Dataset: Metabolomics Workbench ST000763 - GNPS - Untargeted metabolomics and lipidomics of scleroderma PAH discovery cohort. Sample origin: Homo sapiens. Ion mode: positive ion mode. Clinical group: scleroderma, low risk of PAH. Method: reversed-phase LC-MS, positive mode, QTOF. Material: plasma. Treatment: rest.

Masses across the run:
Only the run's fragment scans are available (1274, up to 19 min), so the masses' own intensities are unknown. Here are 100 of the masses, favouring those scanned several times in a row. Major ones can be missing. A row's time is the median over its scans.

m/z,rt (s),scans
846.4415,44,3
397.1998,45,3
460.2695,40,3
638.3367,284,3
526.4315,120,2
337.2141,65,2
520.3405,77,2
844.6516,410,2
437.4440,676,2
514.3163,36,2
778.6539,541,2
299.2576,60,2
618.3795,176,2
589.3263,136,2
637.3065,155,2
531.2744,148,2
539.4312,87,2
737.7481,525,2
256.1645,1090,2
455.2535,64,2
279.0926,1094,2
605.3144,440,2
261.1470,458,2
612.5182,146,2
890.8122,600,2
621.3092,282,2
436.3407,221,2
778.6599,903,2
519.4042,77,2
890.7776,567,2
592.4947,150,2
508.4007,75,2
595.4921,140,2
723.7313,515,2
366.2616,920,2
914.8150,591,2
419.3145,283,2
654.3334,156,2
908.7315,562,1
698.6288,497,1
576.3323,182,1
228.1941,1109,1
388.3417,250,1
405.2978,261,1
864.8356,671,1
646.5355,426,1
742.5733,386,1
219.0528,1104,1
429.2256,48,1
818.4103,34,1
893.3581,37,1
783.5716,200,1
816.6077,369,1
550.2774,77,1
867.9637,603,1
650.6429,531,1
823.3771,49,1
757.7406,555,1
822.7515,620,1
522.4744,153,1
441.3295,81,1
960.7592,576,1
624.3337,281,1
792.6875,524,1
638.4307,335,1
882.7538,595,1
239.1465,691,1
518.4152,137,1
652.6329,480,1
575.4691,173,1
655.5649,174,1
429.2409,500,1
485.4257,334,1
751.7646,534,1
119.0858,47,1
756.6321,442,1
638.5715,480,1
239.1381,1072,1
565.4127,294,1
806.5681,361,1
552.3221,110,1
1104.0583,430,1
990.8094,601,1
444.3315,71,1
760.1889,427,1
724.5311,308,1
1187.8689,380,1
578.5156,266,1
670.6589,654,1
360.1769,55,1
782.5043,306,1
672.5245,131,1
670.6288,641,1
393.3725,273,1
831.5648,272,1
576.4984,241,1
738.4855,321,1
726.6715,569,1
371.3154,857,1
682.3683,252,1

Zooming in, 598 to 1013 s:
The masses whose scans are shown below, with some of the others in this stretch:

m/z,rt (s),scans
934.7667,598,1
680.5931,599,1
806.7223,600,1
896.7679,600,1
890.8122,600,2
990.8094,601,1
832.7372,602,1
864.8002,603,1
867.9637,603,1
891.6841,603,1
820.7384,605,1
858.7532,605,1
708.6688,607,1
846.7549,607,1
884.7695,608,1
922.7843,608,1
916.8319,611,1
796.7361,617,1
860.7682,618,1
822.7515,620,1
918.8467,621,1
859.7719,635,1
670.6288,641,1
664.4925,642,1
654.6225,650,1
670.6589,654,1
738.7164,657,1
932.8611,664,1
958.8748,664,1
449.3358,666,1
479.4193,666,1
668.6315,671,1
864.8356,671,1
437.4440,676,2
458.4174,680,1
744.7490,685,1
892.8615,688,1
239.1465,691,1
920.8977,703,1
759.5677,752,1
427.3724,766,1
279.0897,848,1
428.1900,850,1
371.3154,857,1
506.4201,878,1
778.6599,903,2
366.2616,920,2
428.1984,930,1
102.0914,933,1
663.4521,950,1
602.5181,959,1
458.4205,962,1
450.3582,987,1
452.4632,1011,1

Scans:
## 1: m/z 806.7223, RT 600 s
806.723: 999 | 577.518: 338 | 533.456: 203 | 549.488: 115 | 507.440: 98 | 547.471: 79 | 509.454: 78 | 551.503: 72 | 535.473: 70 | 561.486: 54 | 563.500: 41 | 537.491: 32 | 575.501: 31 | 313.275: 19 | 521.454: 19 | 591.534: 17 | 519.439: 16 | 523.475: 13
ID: Lipid: TG 47:2 (C50H92O6, [M+NH4]+).

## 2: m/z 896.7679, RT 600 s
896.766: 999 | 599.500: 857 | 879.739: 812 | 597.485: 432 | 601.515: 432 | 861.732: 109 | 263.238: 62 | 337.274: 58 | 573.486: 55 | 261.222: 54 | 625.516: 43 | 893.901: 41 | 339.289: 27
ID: [M+NH4]+ of TG 54:6, C57H98O6 (rule-based lipid annotation).

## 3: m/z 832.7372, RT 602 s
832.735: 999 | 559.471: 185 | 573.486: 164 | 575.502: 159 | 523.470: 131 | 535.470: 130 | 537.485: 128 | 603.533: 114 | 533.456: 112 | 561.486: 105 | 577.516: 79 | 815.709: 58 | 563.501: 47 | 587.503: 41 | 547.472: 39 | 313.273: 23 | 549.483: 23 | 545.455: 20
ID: triacylglycerol; TG 49:3; C52H94O6; [M+NH4]+.

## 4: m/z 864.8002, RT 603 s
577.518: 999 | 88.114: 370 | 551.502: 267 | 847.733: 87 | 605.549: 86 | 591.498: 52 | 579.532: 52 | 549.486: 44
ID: Composition C54H106NO6+; not identified further. (p = 0.98) Likely class: Glycerolipids.

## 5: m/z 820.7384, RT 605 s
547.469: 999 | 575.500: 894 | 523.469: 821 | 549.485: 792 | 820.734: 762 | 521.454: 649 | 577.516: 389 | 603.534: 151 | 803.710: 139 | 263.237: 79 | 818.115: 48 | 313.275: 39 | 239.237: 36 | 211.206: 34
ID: Level 3: TG 48:2 | C51H94O6 | [M+NH4]+.

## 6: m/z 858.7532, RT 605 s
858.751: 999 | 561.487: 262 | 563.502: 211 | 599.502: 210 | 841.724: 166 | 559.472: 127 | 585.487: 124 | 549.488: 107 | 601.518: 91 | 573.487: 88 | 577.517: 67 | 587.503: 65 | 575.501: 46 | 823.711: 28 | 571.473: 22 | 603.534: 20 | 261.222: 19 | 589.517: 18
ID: Lipid: TG 51:4 (C54H96O6, [M+NH4]+).

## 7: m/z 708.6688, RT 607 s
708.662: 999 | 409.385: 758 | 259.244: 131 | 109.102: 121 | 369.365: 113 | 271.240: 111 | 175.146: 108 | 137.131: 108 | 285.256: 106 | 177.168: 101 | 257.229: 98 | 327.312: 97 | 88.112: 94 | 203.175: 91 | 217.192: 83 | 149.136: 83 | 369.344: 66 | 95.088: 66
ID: Ion C48H86NO2+, likely [M+NH4]+ of C48H82O2; structure open. A better scan would help confirm this. (p = 0.71).
Possible structures for C48H82O2 [M+NH4]+ (probability):
- lanosteryl oleate, CCCCCCCCC=CCCCCCCCC(=O)OC1CCC2(C)C3=C(CCC2C1(C)C)C1(C)CCC(C(C)CCC=C(C)C)C1(C)CC3 12%
- CCCCCCCCC=CCCCCCCCC(=O)OC1CCC23CC24CCC2(C)C(C(C)CCC=C(C)C)CCC2(C)C4CCC3C1(C)C 9%
- CCCCCCCCC=CCCCCCCCCCC(=O)OC1CCC2(C)C(=CCC3C2CCC2(C)C(C(C)C=CC(C)C(C)C)CCC32)C1 8%
- other 71%

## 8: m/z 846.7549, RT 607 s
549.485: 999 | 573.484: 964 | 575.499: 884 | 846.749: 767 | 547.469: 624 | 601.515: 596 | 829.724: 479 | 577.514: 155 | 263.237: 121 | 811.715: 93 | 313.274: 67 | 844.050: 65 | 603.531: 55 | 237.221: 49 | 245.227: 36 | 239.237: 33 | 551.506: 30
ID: Lipid: TG 50:3 (C53H96O6, [M+NH4]+).

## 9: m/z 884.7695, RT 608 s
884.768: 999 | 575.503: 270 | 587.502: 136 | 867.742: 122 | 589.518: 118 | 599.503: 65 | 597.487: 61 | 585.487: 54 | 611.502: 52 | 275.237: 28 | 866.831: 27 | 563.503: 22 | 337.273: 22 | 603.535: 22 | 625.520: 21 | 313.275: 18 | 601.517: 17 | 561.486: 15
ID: Level 3: TG 53:5 | C56H98O6 | [M+NH4]+. Only the total of carbons and double bonds is known.

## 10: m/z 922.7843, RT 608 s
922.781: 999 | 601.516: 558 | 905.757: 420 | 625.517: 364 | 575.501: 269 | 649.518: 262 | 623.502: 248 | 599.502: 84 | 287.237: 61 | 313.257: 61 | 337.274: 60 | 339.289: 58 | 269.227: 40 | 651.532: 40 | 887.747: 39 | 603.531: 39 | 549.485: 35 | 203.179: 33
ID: triacylglycerol; TG 56:7; C59H100O6; [M+NH4]+.

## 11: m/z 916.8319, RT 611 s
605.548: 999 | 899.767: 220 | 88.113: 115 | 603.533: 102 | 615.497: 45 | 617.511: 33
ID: Ion C58H110NO6+, likely [M+NH4]+ of C58H106O6; structure open. (p = 0.94) Likely class: Glycerolipids.

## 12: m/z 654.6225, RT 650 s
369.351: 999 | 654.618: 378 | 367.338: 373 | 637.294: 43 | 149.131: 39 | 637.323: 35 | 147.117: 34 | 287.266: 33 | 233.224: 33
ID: Lipid CE 17:1 (C44H76O2, [M+NH4]+); chains and positions are not fixed. (p = 0.96)

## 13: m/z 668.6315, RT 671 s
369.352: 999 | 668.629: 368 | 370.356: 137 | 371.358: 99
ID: Lipid: CE 18:1 (C45H78O2, [M+NH4]+).

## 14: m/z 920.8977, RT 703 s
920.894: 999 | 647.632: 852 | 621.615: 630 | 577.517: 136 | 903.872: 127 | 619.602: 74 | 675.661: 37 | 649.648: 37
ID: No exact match. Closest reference: TG O-58:2 ([M+NH4]+ 946.9161), shifted by -26.0157 (-C2H2). So [M+NH4]+ of C59H114O5. Probably C2H2 fewer; the site is not known. The scaffold is a hypothesis.

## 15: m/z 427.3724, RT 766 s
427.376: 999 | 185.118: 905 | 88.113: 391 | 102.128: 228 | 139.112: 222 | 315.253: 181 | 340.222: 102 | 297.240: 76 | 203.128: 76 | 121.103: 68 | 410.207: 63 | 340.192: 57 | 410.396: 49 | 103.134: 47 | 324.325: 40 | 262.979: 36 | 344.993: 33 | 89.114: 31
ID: Fragments with one fitting formula: 102.128 C6H16N+, 88.113 C5H14N+. Formula: undetermined. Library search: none.

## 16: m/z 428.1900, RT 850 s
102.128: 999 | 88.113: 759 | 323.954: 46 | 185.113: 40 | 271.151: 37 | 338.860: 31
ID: Fragments with one fitting formula: 102.128 C6H16N+, 88.113 C5H14N+. Formula: undetermined. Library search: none.

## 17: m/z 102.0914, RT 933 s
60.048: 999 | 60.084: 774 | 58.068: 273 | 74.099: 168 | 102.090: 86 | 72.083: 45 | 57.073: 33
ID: Tentative composition C5H12NO+. Some main peaks are unassigned, so the spectrum may be mixed.

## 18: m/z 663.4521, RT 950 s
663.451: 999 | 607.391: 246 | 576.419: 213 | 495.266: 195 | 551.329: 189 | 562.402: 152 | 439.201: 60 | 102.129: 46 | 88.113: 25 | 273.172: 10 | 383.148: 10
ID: Mass differences fit C4H8 to 607.391. Tentative composition C42H64O4P+. The call may need more than this one scan. (p = 0.72).
Possible structures for C42H63O4P [M+H]+ (probability):
- Tris(2,4-di-tert-butylphenyl)phosphate, CC(C)(C)c1ccc(OP(=O)(Oc2ccc(C(C)(C)C)cc2C(C)(C)C)Oc2ccc(C(C)(C)C)cc2C(C)(C)C)c(C(C)(C)C)c1 52%
- other 48%

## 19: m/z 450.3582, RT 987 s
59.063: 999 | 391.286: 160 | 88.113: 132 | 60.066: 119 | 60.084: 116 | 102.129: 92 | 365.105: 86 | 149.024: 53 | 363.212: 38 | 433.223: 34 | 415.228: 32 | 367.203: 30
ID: Mass differences fit C3H9N to 391.286. Fragments with one fitting formula: 88.113 C5H14N+. Formula: undetermined. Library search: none.

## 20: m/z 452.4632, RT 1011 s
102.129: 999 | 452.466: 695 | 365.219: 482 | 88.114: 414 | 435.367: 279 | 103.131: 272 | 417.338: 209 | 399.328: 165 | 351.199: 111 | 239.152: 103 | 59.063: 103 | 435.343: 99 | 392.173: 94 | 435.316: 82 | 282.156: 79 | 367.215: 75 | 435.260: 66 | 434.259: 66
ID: Fragments with one fitting formula: 102.129 C6H16N+. Formula: undetermined. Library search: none.

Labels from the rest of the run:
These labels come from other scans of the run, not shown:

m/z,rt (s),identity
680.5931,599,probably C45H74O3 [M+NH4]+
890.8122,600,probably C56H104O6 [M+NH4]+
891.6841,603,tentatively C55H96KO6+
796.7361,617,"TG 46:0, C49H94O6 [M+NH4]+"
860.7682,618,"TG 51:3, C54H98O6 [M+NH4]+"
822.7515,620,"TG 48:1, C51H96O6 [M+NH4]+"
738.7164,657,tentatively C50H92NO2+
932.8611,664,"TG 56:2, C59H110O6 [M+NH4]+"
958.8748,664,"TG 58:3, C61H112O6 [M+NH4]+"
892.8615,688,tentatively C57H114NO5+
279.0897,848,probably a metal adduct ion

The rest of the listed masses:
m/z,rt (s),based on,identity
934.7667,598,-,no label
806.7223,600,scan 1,"TG 47:2, C50H92O6 [M+NH4]+"
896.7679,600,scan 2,"TG 54:6, C57H98O6 [M+NH4]+"
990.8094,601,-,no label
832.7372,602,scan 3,"TG 49:3, C52H94O6 [M+NH4]+"
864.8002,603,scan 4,C54H106NO6+
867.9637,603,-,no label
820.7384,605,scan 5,"TG 48:2, C51H94O6 [M+NH4]+"
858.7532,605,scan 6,"TG 51:4, C54H96O6 [M+NH4]+"
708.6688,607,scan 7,probably C48H82O2 [M+NH4]+
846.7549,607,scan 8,"TG 50:3, C53H96O6 [M+NH4]+"
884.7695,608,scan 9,"TG 53:5, C56H98O6 [M+NH4]+"
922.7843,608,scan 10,"TG 56:7, C59H100O6 [M+NH4]+"
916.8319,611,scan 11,probably C58H106O6 [M+NH4]+
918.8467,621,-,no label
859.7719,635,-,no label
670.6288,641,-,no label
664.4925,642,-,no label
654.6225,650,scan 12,"CE 17:1, C44H76O2 [M+NH4]+"
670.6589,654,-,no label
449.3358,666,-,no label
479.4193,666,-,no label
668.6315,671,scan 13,"CE 18:1, C45H78O2 [M+NH4]+"
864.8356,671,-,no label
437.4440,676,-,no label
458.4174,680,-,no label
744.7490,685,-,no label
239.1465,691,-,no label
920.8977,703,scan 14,probably C59H114O5 [M+NH4]+
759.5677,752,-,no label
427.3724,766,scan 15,no label
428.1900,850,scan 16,no label
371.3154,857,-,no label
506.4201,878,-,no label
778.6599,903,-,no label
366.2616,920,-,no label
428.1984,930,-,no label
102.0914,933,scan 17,tentatively C5H12NO+ (the spectrum may be mixed)
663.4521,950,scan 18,tentatively C42H64O4P+
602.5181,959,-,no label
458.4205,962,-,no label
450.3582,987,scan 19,no label
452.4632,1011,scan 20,no label